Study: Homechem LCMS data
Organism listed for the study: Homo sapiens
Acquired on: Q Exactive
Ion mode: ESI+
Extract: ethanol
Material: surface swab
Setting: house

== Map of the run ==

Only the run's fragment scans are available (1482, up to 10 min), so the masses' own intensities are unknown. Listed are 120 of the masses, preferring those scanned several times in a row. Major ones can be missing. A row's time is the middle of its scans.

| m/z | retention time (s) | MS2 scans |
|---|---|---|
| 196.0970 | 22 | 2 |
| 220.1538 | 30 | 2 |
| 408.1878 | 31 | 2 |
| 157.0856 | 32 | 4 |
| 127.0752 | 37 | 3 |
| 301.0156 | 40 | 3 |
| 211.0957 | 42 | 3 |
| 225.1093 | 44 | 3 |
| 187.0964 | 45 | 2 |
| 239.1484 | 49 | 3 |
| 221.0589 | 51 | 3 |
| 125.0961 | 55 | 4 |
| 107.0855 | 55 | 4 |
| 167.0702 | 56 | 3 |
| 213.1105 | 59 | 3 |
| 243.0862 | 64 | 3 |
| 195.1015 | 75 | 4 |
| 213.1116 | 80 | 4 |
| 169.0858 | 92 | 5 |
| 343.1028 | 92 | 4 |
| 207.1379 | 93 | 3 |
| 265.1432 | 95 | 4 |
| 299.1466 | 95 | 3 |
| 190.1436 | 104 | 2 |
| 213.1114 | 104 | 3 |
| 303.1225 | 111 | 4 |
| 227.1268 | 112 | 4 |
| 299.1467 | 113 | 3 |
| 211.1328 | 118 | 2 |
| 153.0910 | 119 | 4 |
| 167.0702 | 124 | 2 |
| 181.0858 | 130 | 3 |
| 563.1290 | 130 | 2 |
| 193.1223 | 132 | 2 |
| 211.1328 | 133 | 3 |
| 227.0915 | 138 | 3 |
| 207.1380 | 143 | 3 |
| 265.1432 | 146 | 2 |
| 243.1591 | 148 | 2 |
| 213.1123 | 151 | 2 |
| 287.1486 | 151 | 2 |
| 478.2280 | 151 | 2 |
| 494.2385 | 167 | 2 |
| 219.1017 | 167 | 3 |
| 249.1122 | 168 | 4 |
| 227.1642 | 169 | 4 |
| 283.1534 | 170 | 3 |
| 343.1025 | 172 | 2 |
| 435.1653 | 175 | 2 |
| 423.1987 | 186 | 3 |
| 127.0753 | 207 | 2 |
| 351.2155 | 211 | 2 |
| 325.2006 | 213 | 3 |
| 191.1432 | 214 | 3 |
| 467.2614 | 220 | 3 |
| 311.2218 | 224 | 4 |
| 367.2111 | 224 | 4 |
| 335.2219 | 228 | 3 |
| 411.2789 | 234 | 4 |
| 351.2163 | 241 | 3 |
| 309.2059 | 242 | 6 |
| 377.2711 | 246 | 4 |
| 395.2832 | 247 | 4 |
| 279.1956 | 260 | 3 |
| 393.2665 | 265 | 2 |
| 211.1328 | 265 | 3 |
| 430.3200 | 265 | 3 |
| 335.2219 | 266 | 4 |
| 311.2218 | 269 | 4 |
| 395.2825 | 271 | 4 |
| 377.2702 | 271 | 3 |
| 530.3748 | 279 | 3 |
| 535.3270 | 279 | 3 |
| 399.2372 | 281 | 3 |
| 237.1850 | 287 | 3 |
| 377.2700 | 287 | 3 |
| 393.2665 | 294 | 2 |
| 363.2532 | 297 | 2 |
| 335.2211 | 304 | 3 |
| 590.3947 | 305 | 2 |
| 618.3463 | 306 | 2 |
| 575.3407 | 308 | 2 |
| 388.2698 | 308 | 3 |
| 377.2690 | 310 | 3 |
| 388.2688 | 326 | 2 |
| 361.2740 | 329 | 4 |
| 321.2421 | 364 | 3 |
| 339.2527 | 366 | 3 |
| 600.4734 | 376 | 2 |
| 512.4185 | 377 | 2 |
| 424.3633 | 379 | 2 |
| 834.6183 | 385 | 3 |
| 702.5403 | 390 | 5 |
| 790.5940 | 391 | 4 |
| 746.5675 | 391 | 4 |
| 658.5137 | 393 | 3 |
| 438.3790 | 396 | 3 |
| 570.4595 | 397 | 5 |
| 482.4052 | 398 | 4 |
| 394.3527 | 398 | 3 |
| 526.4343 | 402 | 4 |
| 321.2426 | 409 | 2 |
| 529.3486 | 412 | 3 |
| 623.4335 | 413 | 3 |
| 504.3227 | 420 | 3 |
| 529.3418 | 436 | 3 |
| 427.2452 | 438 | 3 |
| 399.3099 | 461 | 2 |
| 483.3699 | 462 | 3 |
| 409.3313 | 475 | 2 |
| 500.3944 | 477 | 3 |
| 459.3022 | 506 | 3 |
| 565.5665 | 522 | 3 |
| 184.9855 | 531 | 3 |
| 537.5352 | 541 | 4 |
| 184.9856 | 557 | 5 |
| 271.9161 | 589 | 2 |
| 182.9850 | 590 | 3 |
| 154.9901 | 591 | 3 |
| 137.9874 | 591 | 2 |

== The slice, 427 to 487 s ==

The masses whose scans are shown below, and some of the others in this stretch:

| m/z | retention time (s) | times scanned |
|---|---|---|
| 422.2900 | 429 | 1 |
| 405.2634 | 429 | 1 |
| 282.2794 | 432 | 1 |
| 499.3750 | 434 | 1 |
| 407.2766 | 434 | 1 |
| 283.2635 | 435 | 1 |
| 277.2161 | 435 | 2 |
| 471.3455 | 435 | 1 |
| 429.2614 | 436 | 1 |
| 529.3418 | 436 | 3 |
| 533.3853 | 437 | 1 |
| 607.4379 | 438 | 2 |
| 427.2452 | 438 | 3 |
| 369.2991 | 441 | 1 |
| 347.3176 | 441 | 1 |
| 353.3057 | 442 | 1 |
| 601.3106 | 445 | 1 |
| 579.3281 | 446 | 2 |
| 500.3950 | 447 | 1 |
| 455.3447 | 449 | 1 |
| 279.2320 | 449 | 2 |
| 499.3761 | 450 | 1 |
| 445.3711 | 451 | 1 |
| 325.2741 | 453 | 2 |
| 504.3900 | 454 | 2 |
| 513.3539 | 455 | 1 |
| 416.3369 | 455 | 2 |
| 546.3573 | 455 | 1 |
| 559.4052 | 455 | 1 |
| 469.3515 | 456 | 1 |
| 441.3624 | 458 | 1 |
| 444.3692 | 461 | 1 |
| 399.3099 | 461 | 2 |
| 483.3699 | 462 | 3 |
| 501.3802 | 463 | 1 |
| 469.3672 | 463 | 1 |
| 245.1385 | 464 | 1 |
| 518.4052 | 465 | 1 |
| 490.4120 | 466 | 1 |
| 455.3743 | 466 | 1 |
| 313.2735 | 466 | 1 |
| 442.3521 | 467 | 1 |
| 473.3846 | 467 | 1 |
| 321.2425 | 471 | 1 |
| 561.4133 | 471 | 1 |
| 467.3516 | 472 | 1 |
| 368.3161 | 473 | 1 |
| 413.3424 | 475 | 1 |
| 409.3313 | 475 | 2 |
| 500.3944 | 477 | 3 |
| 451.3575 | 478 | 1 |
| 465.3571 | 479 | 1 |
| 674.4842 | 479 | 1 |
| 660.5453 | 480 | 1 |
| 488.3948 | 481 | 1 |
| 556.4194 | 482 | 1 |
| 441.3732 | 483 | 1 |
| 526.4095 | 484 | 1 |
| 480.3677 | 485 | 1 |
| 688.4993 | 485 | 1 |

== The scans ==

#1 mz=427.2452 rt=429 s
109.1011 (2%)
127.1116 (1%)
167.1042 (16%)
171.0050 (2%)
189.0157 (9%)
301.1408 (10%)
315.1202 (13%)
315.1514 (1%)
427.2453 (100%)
Likely formula C24H36O5 ([M+Na]+, ion C24H36NaO5+). Class: Benzene and substituted derivatives.
Candidates for C24H36O5 [M+Na]+, with the chance of each: CCCCC(CC)COC(=O)c1ccccc1C(=O)OCC(CC)CCC(C)=O (in silico) 0.08; 2-O-octanoyl 1-O-octyl benzene-1,2-dicarboxylate, CCCCCCCCOC(=O)c1ccccc1C(=O)OC(=O)CCCCCCC 0.05; not listed 0.87
Peak formulas, by exact mass: m/z 427.2453 C24H36NaO5+ precursor; m/z 315.1202 C16H20NaO5+ (loss of C8H16); m/z 301.1408 C16H22NaO4+ (loss of C8H14O); m/z 189.0157 C8H6NaO4+; m/z 167.1042 C8H16NaO2+; m/z 127.1116 C8H15O+; m/z 109.1011 C8H13+

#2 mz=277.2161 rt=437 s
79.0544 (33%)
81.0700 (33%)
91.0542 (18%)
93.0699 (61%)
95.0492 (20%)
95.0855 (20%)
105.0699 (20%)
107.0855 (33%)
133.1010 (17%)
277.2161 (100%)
Ion formula C18H29O2+; adduct and structure open.
Peak formulas, by exact mass: m/z 277.2161 C18H29O2+ precursor; m/z 107.0855 C8H11+ (loss of C10H18O2); m/z 105.0699 C8H9+ (loss of C10H20O2); m/z 95.0855 C7H11+ (loss of C11H18O2); m/z 95.0492 C6H7O+ (loss of C12H22O); m/z 93.0699 C7H9+ (loss of C11H20O2); m/z 91.0542 C7H7+ (loss of C11H22O2); m/z 81.0700 C6H9+ (loss of C12H20O2); m/z 79.0544 C6H7+ (loss of C12H22O2)

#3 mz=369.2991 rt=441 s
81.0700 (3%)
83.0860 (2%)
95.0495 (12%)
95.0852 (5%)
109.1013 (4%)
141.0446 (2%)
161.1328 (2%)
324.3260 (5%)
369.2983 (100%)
Tentatively 2-[2-(2-tetradecoxyethoxy)ethoxy]ethanol, CCCCCCCCCCCCCCOCCOCCOCCO or a related isomer (C20H42O4, [M+Na]+). Class: Organooxygen compounds. Another ion of the same compound would help confirm this.
Peak formulas, by exact mass: m/z 369.2983 C20H42NaO4+ precursor; m/z 161.1328 C12H17+; m/z 109.1013 C8H13+; m/z 95.0852 C7H11+; m/z 95.0495 C6H7O+; m/z 83.0860 C6H11+; m/z 81.0700 C6H9+

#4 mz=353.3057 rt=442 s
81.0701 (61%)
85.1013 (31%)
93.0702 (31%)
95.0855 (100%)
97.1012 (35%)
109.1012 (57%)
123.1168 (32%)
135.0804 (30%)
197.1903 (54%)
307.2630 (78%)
Tentatively the lipid FA 20:2;O ethyl ester (C22H40O3, [M+H]+).
Peak formulas, by exact mass: m/z 307.2630 C20H35O2+ (loss of C2H6O); m/z 197.1903 C13H25O+ (loss of C9H16O2); m/z 123.1168 C9H15+; m/z 109.1012 C8H13+; m/z 97.1012 C7H13+; m/z 95.0855 C7H11+; m/z 93.0702 C7H9+; m/z 85.1013 C6H13+; m/z 81.0701 C6H9+

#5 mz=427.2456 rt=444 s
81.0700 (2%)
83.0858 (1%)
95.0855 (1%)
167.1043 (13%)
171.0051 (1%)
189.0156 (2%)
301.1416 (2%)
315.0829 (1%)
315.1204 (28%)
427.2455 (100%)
Likely formula C24H36O5 ([M+Na]+, ion C24H36NaO5+). Class: Benzene and substituted derivatives.
Candidates for C24H36O5 [M+Na]+, with the chance of each: CCCCC(CC)COC(=O)c1ccccc1C(=O)OCC(CC)CCC(C)=O (in silico) 0.08; 2-O-octanoyl 1-O-octyl benzene-1,2-dicarboxylate, CCCCCCCCOC(=O)c1ccccc1C(=O)OC(=O)CCCCCCC 0.05; not listed 0.87
Peak formulas, by exact mass: m/z 427.2455 C24H36NaO5+ precursor; m/z 315.1204 C16H20NaO5+ (loss of C8H16); m/z 301.1416 C16H22NaO4+ (loss of C8H14O); m/z 189.0156 C8H6NaO4+; m/z 167.1043 C8H16NaO2+; m/z 81.0700 C6H9+

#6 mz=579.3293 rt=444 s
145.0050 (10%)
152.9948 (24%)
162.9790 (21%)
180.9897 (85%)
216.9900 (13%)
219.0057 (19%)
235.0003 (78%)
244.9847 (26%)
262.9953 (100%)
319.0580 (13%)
Likely formula C28H51O10P ([M+H]+, ion C28H52O10P+).
Candidates for C28H51O10P [M+H]+, with the chance of each: CCCCOC(=O)CC(C(=O)OCCCC)P(=O)(OCCCC)C(CC(=O)OCCCC)C(=O)OCCCC (in silico) 0.18; not listed 0.82
Peak formulas, by exact mass: m/z 262.9953 C8H8O8P+; m/z 244.9847 C8H6O7P+; m/z 235.0003 C7H8O7P+; m/z 219.0057 C7H8O6P+; m/z 216.9900 C7H6O6P+; m/z 180.9897 C4H6O6P+; m/z 162.9790 C4H4O5P+; m/z 152.9948 C3H6O5P+; m/z 145.0050 C5H6O3P+

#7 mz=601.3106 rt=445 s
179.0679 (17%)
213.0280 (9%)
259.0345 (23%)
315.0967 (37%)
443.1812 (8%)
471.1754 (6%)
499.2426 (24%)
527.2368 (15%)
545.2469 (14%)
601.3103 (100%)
Elutes with scan 6, and together they fit one molecule, C28H51O10P, as [M+H]+ there and [M+Na]+ here. That would make the ion C28H51NaO10P+.
Peak formulas, by exact mass: m/z 601.3103 C28H51NaO10P+ precursor; m/z 545.2469 C24H43NaO10P+ (loss of C4H8); m/z 527.2368 C24H41NaO9P+ (loss of C4H10O); m/z 499.2426 C23H41NaO8P+ (loss of C5H10O2); m/z 471.1754 C20H33NaO9P+ (loss of C8H18O); m/z 443.1812 C19H33NaO8P+ (loss of C9H18O2); m/z 315.0967 C12H21NaO6P+; m/z 259.0345 C8H13NaO6P+; m/z 213.0280 C7H11NaO4P+; m/z 179.0679 C8H12NaO3+

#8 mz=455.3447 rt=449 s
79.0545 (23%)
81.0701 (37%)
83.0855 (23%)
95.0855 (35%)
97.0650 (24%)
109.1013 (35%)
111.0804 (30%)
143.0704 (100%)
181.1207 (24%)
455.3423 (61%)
Fragments with one fitting formula: 143.0704 C7H11O3+, 111.0804 C7H11O+, 109.1013 C8H13+, 97.0650 C6H9O+, 95.0855 C7H11+, 83.0855 C6H11+, 81.0701 C6H9+, 79.0545 C6H7+. No confident formula. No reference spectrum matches.

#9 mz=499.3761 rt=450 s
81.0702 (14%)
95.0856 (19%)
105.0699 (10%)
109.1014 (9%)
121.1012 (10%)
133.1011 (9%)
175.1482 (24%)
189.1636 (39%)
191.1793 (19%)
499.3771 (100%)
Best ion formula, uncertain: C32H51O4+. A better scan would help confirm this.
Peak formulas, by exact mass: m/z 499.3771 C32H51O4+ precursor; m/z 191.1793 C14H23+; m/z 189.1636 C14H21+; m/z 175.1482 C13H19+; m/z 109.1014 C8H13+; m/z 105.0699 C8H9+; m/z 95.0856 C7H11+; m/z 81.0702 C6H9+

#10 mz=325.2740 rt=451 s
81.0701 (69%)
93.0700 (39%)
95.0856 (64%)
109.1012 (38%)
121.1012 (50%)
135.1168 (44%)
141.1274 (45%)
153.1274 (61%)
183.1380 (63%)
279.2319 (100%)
Likely formula C20H36O3 ([M+H]+, ion C20H37O3+). Class: Fatty Acyls.
Peak formulas, by exact mass: m/z 279.2319 C18H31O2+ (loss of C2H6O); m/z 183.1380 C11H19O2+ (loss of C9H18O); m/z 153.1274 C10H17O+ (loss of C10H20O2); m/z 141.1274 C9H17O+ (loss of C11H20O2); m/z 135.1168 C10H15+ (loss of C10H22O3); m/z 109.1012 C8H13+; m/z 95.0856 C7H11+; m/z 93.0700 C7H9+; m/z 81.0701 C6H9+

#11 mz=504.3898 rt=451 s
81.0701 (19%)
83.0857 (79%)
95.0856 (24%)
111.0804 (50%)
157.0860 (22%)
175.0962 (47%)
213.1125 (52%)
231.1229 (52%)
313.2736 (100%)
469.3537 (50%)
Likely formula C27H50O7 ([M+NH4]+, ion C27H54NO7+).
Peak formulas, by exact mass: m/z 469.3537 C27H49O6+ (loss of H2O + NH3); m/z 313.2736 C19H37O3+ (loss of C8H17NO4); m/z 231.1229 C11H19O5+; m/z 213.1125 C11H17O4+; m/z 175.0962 C8H15O4+; m/z 157.0860 C8H13O3+; m/z 111.0804 C7H11O+; m/z 95.0856 C7H11+; m/z 83.0857 C6H11+; m/z 81.0701 C6H9+

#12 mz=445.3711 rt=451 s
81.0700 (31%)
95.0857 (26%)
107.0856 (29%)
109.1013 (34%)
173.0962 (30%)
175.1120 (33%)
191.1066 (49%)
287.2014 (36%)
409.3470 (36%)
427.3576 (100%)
Fragments with one fitting formula: 109.1013 C8H13+, 107.0856 C8H11+, 95.0857 C7H11+, 81.0700 C6H9+. No confident formula. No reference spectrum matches.

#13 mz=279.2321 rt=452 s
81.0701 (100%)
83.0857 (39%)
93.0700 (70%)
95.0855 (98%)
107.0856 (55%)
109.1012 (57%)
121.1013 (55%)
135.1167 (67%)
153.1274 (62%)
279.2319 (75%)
Ion formula C18H31O2+; adduct and structure open.
Peak formulas, by exact mass: m/z 279.2319 C18H31O2+ precursor; m/z 153.1274 C10H17O+ (loss of C8H14O); m/z 135.1167 C10H15+ (loss of C8H16O2); m/z 109.1012 C8H13+ (loss of C10H18O2); m/z 107.0856 C8H11+ (loss of C10H20O2); m/z 95.0855 C7H11+ (loss of C11H20O2); m/z 93.0700 C7H9+ (loss of C11H22O2); m/z 83.0857 C6H11+ (loss of C12H20O2); m/z 81.0701 C6H9+ (loss of C12H22O2)

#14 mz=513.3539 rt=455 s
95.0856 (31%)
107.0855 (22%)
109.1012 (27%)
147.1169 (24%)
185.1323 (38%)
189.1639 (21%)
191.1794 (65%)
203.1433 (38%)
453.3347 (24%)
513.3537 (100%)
Best ion formula, uncertain: C30H50NaO5+. A better scan would help confirm this.
Peak formulas, by exact mass: m/z 513.3537 C30H50NaO5+ precursor; m/z 453.3347 C28H46NaO3+ (loss of C2H4O2); m/z 203.1433 C14H19O+; m/z 191.1794 C14H23+; m/z 189.1639 C14H21+; m/z 185.1323 C14H17+; m/z 147.1169 C11H15+; m/z 109.1012 C8H13+; m/z 107.0855 C8H11+; m/z 95.0856 C7H11+

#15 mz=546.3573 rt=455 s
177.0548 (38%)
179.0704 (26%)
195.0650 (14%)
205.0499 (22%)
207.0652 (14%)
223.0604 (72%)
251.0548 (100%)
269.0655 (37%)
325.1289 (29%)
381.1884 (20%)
Ranked ion formulas (unconfirmed): C28H53NO7P+ 0.16. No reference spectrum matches.

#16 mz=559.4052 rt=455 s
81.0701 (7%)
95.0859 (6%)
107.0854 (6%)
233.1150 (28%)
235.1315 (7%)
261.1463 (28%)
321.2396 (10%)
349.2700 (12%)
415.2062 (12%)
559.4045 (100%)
Fragments with one fitting formula: 107.0854 C8H11+, 95.0859 C7H11+, 81.0701 C6H9+. No confident formula. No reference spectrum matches.

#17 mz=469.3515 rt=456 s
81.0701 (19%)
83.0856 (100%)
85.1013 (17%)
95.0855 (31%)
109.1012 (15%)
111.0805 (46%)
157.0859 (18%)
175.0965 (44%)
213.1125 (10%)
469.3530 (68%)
Comes out with scan 11, and together they fit one molecule, C27H50O7, as [M+NH4]+ there and [M+H-H2O]+ here. That would make the ion C27H49O6+.
Peak formulas, by exact mass: m/z 469.3530 C27H49O6+ precursor; m/z 213.1125 C11H17O4+; m/z 175.0965 C8H15O4+; m/z 157.0859 C8H13O3+; m/z 111.0805 C7H11O+; m/z 109.1012 C8H13+; m/z 95.0855 C7H11+; m/z 85.1013 C6H13+; m/z 83.0856 C6H11+; m/z 81.0701 C6H9+

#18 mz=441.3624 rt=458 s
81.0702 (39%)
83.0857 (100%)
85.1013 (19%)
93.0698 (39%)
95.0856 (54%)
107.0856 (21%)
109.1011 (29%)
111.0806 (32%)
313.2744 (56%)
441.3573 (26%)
Fragments with one fitting formula: 111.0806 C7H11O+, 109.1011 C8H13+, 107.0856 C8H11+, 95.0856 C7H11+, 93.0698 C7H9+, 85.1013 C6H13+, 83.0857 C6H11+, 81.0702 C6H9+. No confident formula. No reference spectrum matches.

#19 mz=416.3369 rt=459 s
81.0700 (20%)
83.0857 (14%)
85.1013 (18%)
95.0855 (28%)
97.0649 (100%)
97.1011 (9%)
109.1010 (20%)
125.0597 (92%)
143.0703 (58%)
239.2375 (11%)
Ion formula C23H46NO5+; adduct and structure open.
Peak formulas, by exact mass: m/z 239.2375 C16H31O+ (loss of C7H15NO4); m/z 143.0703 C7H11O3+; m/z 125.0597 C7H9O2+; m/z 109.1010 C8H13+; m/z 97.1011 C7H13+; m/z 97.0649 C6H9O+; m/z 95.0855 C7H11+; m/z 85.1013 C6H13+; m/z 83.0857 C6H11+; m/z 81.0700 C6H9+

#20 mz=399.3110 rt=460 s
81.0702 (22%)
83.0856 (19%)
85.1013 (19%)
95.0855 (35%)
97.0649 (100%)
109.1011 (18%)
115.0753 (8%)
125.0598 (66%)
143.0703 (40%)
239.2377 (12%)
Best ion formula, uncertain: C23H43O5+.
Peak formulas, by exact mass: m/z 239.2377 C16H31O+ (loss of C7H12O4); m/z 143.0703 C7H11O3+; m/z 125.0598 C7H9O2+; m/z 115.0753 C6H11O2+; m/z 109.1011 C8H13+; m/z 97.0649 C6H9O+; m/z 95.0855 C7H11+; m/z 85.1013 C6H13+; m/z 83.0856 C6H11+; m/z 81.0702 C6H9+

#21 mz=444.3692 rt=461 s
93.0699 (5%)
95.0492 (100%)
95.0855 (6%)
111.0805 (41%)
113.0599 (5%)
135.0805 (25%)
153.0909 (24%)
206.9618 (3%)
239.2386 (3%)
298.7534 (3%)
Best ion formula, uncertain: C25H50NO5+. A better scan would help confirm this.
Peak formulas, by exact mass: m/z 153.0909 C9H13O2+; m/z 113.0599 C6H9O2+; m/z 111.0805 C7H11O+; m/z 95.0855 C7H11+; m/z 95.0492 C6H7O+; m/z 93.0699 C7H9+

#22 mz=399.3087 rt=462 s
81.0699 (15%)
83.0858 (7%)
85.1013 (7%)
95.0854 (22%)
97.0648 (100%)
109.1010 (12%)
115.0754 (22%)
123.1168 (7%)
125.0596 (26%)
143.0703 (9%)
Best formula C23H42O5 as [M+H]+; not identified further.
Peak formulas, by exact mass: m/z 143.0703 C7H11O3+; m/z 125.0596 C7H9O2+; m/z 123.1168 C9H15+; m/z 115.0754 C6H11O2+; m/z 109.1010 C8H13+; m/z 97.0648 C6H9O+; m/z 95.0854 C7H11+; m/z 85.1013 C6H13+; m/z 83.0858 C6H11+; m/z 81.0699 C6H9+

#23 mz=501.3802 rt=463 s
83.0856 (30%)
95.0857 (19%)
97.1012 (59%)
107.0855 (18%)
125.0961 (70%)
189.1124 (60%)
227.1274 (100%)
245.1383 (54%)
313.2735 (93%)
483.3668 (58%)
Best ion formula, uncertain: C28H53O7+.
Peak formulas, by exact mass: m/z 483.3668 C28H51O6+ (loss of H2O); m/z 313.2735 C19H37O3+ (loss of C9H16O4); m/z 245.1383 C12H21O5+; m/z 227.1274 C12H19O4+; m/z 189.1124 C9H17O4+; m/z 107.0855 C8H11+; m/z 97.1012 C7H13+; m/z 95.0857 C7H11+; m/z 83.0856 C6H11+

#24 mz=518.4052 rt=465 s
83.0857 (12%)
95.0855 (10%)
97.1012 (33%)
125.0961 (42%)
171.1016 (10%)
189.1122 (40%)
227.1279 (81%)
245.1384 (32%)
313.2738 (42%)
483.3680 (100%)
Best ion formula, uncertain: C28H56NO7+.
Peak formulas, by exact mass: m/z 483.3680 C28H51O6+ (loss of H2O + NH3); m/z 313.2738 C19H37O3+; m/z 245.1384 C12H21O5+; m/z 227.1279 C12H19O4+; m/z 189.1122 C9H17O4+; m/z 171.1016 C9H15O3+; m/z 97.1012 C7H13+; m/z 95.0855 C7H11+; m/z 83.0857 C6H11+

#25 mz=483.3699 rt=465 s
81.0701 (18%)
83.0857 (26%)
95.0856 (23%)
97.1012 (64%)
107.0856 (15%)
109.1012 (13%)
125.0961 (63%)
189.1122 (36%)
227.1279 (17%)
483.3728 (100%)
Fragments with one fitting formula: 109.1012 C8H13+, 107.0856 C8H11+, 97.1012 C7H13+, 95.0856 C7H11+, 83.0857 C6H11+, 81.0701 C6H9+. Ranked ion formulas (unconfirmed): C28H51O6+ 0.39. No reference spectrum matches.

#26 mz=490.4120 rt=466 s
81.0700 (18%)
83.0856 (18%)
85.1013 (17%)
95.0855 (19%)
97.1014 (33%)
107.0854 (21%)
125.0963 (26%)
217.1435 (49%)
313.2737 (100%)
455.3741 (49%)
Best ion formula, uncertain: C27H56NO6+.
Peak formulas, by exact mass: m/z 455.3741 C27H51O5+ (loss of H2O + NH3); m/z 313.2737 C19H37O3+ (loss of C8H19NO3); m/z 217.1435 C11H21O4+; m/z 107.0854 C8H11+; m/z 97.1014 C7H13+; m/z 95.0855 C7H11+; m/z 85.1013 C6H13+; m/z 83.0856 C6H11+; m/z 81.0700 C6H9+

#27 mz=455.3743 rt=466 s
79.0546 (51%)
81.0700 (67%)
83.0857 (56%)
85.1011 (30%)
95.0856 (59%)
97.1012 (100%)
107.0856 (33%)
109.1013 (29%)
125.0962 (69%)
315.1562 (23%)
Best ion formula, uncertain: C27H51O5+. Another ion of the same compound would help confirm this.
Peak formulas, by exact mass: m/z 109.1013 C8H13+; m/z 107.0856 C8H11+; m/z 97.1012 C7H13+; m/z 95.0856 C7H11+; m/z 85.1011 C6H13+; m/z 83.0857 C6H11+; m/z 81.0700 C6H9+; m/z 79.0546 C6H7+

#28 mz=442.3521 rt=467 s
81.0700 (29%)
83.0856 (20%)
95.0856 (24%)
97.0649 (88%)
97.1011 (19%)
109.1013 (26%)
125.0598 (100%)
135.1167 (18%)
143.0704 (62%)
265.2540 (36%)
Ion formula C25H48NO5+; adduct and structure open.
Peak formulas, by exact mass: m/z 143.0704 C7H11O3+; m/z 135.1167 C10H15+; m/z 125.0598 C7H9O2+; m/z 109.1013 C8H13+; m/z 97.1011 C7H13+; m/z 97.0649 C6H9O+; m/z 95.0856 C7H11+; m/z 83.0856 C6H11+; m/z 81.0700 C6H9+

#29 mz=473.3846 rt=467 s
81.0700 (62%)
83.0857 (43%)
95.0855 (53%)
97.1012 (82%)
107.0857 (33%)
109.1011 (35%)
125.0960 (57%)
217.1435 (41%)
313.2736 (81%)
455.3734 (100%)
Best ion formula, uncertain: C27H53O6+.
Peak formulas, by exact mass: m/z 455.3734 C27H51O5+ (loss of H2O); m/z 313.2736 C19H37O3+ (loss of C8H16O3); m/z 217.1435 C11H21O4+; m/z 109.1011 C8H13+; m/z 107.0857 C8H11+; m/z 97.1012 C7H13+; m/z 95.0855 C7H11+; m/z 83.0857 C6H11+; m/z 81.0700 C6H9+

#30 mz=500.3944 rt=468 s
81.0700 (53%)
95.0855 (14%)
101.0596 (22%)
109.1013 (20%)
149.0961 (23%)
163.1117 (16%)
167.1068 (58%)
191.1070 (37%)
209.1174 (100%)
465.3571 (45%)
Likely formula C28H50O6 ([M+NH4]+, ion C28H54NO6+).
Peak formulas, by exact mass: m/z 465.3571 C28H49O5+ (loss of H2O + NH3); m/z 209.1174 C12H17O3+; m/z 191.1070 C12H15O2+; m/z 167.1068 C10H15O2+; m/z 163.1117 C11H15O+; m/z 149.0961 C10H13O+; m/z 109.1013 C8H13+; m/z 101.0596 C5H9O2+; m/z 95.0855 C7H11+; m/z 81.0700 C6H9+

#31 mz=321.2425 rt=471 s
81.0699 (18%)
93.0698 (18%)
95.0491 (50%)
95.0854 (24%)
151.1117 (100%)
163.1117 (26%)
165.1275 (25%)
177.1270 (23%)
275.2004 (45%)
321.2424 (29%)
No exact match. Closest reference: FA 18:3 ethyl ester ([M+H]+ 307.2632), shifted by +13.9793 (+O -H2). Likely C20H32O3, observed as [M+H]+. The formula is firmer than the structure.
Peak formulas, by exact mass: m/z 321.2424 C20H33O3+ precursor; m/z 275.2004 C18H27O2+ (loss of C2H6O); m/z 177.1270 C12H17O+ (loss of C8H16O2); m/z 165.1275 C11H17O+ (loss of C9H16O2); m/z 163.1117 C11H15O+ (loss of C9H18O2); m/z 151.1117 C10H15O+ (loss of C10H18O2); m/z 95.0854 C7H11+; m/z 95.0491 C6H7O+; m/z 93.0698 C7H9+; m/z 81.0699 C6H9+

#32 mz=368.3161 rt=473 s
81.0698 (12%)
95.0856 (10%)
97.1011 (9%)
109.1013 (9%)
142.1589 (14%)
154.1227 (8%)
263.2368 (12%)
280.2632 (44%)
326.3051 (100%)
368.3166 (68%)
Best ion formula, uncertain: C22H42NO3+.
Peak formulas, by exact mass: m/z 368.3166 C22H42NO3+ precursor; m/z 326.3051 C20H40NO2+ (loss of C2H2O); m/z 280.2632 C18H34NO+ (loss of C4H8O2); m/z 263.2368 C18H31O+ (loss of C4H11NO2); m/z 154.1227 C9H16NO+; m/z 142.1589 C9H20N+; m/z 109.1013 C8H13+; m/z 97.1011 C7H13+; m/z 95.0856 C7H11+; m/z 81.0698 C6H9+

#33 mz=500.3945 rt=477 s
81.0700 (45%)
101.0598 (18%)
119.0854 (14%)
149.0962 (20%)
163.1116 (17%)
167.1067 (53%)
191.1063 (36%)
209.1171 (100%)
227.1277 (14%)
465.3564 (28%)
Likely formula C28H50O6 ([M+NH4]+, ion C28H54NO6+).
Peak formulas, by exact mass: m/z 465.3564 C28H49O5+ (loss of H2O + NH3); m/z 227.1277 C12H19O4+; m/z 209.1171 C12H17O3+; m/z 191.1063 C12H15O2+; m/z 167.1067 C10H15O2+; m/z 163.1116 C11H15O+; m/z 149.0962 C10H13O+; m/z 119.0854 C9H11+; m/z 101.0598 C5H9O2+; m/z 81.0700 C6H9+

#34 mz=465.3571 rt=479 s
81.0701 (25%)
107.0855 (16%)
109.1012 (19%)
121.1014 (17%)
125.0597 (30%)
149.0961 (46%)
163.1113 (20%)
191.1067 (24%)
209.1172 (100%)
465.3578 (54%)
Appears at about the same time as scan 30, and the two masses fit one molecule, C28H50O6, as [M+NH4]+ there and [M+H-H2O]+ here. So this ion is probably C28H49O5+.
Peak formulas, by exact mass: m/z 465.3578 C28H49O5+ precursor; m/z 209.1172 C12H17O3+; m/z 191.1067 C12H15O2+; m/z 163.1113 C11H15O+; m/z 149.0961 C10H13O+; m/z 125.0597 C7H9O2+; m/z 109.1012 C8H13+; m/z 107.0855 C8H11+; m/z 81.0701 C6H9+

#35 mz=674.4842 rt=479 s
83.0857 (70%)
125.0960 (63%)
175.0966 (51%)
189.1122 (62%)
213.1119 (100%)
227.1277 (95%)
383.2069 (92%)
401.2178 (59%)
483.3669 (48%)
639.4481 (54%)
Best ion formula, uncertain: C36H68NO10+.
Peak formulas, by exact mass: m/z 639.4481 C36H63O9+ (loss of H2O + NH3); m/z 483.3669 C28H51O6+ (loss of C8H17NO4); m/z 401.2178 C20H33O8+; m/z 227.1277 C12H19O4+; m/z 213.1119 C11H17O4+; m/z 189.1122 C9H17O4+; m/z 175.0966 C8H15O4+; m/z 83.0857 C6H11+

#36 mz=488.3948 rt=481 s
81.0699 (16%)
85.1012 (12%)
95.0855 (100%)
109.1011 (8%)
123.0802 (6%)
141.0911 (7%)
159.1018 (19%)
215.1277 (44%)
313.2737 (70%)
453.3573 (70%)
Ion formula C27H54NO6+; adduct and structure open. Class: Glycerolipids.
Peak formulas, by exact mass: m/z 453.3573 C27H49O5+ (loss of H2O + NH3); m/z 313.2737 C19H37O3+ (loss of C8H17NO3); m/z 215.1277 C11H19O4+; m/z 159.1018 C8H15O3+; m/z 141.0911 C8H13O2+; m/z 109.1011 C8H13+; m/z 95.0855 C7H11+; m/z 85.1012 C6H13+; m/z 81.0699 C6H9+

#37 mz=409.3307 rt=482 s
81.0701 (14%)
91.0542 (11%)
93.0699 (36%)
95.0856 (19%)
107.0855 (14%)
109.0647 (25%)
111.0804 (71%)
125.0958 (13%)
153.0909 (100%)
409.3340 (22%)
Ion formula C25H45O4+; adduct and structure open.
Peak formulas, by exact mass: m/z 409.3340 C25H45O4+ precursor; m/z 153.0909 C9H13O2+; m/z 111.0804 C7H11O+; m/z 109.0647 C7H9O+; m/z 107.0855 C8H11+; m/z 95.0856 C7H11+; m/z 93.0699 C7H9+; m/z 91.0542 C7H7+; m/z 81.0701 C6H9+

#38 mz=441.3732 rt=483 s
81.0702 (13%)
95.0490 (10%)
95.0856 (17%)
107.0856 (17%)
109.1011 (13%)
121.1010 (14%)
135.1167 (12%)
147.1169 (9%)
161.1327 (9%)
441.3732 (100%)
Likely formula C30H48O2 ([M+H]+, ion C30H49O2+).
Candidates for C30H48O2 [M+H]+, with the chance of each: allobetulone, CC1(C)CCC23CCC4(C)C(CCC5C6(C)CCC(=O)C(C)(C)C6CCC54C)C2C1OC3 0.08; Canophyllal, CC1C(=O)CCC2C1(C)CCC1C2(C)CCC2(C)C3CC(C)(C)CCC3(C=O)CCC12C 0.06; not listed 0.86
Peak formulas, by exact mass: m/z 441.3732 C30H49O2+ precursor; m/z 161.1327 C12H17+; m/z 147.1169 C11H15+; m/z 135.1167 C10H15+; m/z 109.1011 C8H13+; m/z 107.0856 C8H11+; m/z 95.0856 C7H11+; m/z 95.0490 C6H7O+; m/z 81.0702 C6H9+

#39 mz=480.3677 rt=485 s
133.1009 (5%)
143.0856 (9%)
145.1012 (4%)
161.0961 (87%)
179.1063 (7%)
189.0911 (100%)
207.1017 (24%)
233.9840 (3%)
Best ion formula, uncertain: C28H50NO5+.
Peak formulas, by exact mass: m/z 207.1017 C12H15O3+; m/z 189.0911 C12H13O2+; m/z 179.1063 C11H15O2+; m/z 161.0961 C11H13O+; m/z 143.0856 C11H11+

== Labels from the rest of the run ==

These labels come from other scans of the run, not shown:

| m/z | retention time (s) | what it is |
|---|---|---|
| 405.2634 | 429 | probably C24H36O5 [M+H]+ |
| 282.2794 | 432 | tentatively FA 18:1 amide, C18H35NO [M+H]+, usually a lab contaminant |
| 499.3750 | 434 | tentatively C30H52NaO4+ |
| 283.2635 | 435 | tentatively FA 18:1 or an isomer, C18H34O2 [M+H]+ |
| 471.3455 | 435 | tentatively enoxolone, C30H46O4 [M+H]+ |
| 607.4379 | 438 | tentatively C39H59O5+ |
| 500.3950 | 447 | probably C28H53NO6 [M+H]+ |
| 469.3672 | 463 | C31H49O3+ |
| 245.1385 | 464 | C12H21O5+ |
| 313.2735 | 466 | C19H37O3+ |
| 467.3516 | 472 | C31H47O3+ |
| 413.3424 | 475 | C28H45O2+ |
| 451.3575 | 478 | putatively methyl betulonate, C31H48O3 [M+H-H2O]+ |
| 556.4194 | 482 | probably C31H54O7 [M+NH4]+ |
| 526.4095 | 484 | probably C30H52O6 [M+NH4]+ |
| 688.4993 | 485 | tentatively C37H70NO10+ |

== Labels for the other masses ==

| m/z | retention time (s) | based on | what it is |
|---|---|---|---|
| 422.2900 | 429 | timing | probably [M+NH4]+ of the molecule that gives 405.2634 (C24H36O5) |
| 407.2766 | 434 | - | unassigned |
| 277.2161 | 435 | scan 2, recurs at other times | C18H29O2+ (perhaps background, or a peak's tail) |
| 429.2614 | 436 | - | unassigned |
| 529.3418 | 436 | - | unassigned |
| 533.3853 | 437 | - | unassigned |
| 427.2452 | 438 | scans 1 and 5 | probably C24H36O5 [M+Na]+ |
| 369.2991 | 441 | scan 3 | tentatively 2-[2-(2-tetradecoxyethoxy)ethoxy]ethanol or an isomer, C20H42O4 [M+Na]+, usually a lab contaminant |
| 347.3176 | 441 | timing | probably [M+H]+ of the molecule that gives 369.2991 (tentatively 2-[2-(2-tetradecoxyethoxy)ethoxy]ethanol or an isomer), usually a lab contaminant |
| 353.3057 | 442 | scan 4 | tentatively FA 20:2;O ethyl ester, C22H40O3 [M+H]+ |
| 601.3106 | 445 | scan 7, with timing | probably [M+Na]+ of the molecule that gives 579.3281 (C28H51O10P) |
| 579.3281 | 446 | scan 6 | probably C28H51O10P [M+H]+ |
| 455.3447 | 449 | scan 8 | unassigned |
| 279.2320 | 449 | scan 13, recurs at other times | C18H31O2+ (perhaps background, or a peak's tail) |
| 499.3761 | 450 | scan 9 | tentatively C32H51O4+ |
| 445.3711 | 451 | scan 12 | unassigned |
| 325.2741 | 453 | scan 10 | probably C20H36O3 [M+H]+ |
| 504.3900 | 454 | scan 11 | probably C27H50O7 [M+NH4]+ |
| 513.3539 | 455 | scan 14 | tentatively C30H50NaO5+ |
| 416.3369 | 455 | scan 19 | C23H46NO5+ |
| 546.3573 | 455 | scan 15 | unassigned |
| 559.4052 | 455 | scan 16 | unassigned |
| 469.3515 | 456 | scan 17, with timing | probably [M+H-H2O]+ of the molecule that gives 504.3900 (C27H50O7) |
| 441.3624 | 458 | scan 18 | unassigned |
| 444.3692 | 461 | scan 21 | tentatively C25H50NO5+ |
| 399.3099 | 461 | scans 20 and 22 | probably C23H42O5 [M+H]+ |
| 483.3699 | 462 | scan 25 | unassigned |
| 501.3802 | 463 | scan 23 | tentatively C28H53O7+ |
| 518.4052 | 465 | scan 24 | tentatively C28H56NO7+ |
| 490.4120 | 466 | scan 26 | tentatively C27H56NO6+ |
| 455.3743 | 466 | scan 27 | tentatively C27H51O5+ |
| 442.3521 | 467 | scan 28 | C25H48NO5+ |
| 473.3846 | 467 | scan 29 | tentatively C27H53O6+ |
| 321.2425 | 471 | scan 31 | probably C20H32O3 [M+H]+ |
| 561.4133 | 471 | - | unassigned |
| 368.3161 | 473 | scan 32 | tentatively C22H42NO3+ |
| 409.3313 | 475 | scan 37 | C25H45O4+ |
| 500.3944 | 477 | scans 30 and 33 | probably C28H50O6 [M+NH4]+ |
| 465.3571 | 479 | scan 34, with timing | probably [M+H-H2O]+ of the molecule that gives 500.3944 (C28H50O6) |
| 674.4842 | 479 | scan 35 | tentatively C36H68NO10+ |
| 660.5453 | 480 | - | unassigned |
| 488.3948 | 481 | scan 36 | C27H54NO6+ |
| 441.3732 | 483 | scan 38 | probably C30H48O2 [M+H]+ |
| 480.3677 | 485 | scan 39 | tentatively C28H50NO5+ |

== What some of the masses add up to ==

- At 429 s, 2 masses probably come from one molecule, C24H36O5: 405.2634 [M+H]+ and 422.2900 [M+NH4]+.
- At 441 s, 2 masses probably come from one molecule, tentatively 2-[2-(2-tetradecoxyethoxy)ethoxy]ethanol or an isomer (C20H42O4), usually a lab contaminant: 369.2991 [M+Na]+ and 347.3176 [M+H]+.
- At 446 s, 2 masses probably come from one molecule, C28H51O10P: 579.3281 [M+H]+ and 601.3106 [M+Na]+.
- At 454 s, 2 masses probably come from one molecule, C27H50O7: 504.3900 [M+NH4]+ and 469.3515 [M+H-H2O]+.
- At 477 s, 2 masses probably come from one molecule, C28H50O6: 500.3944 [M+NH4]+ and 465.3571 [M+H-H2O]+.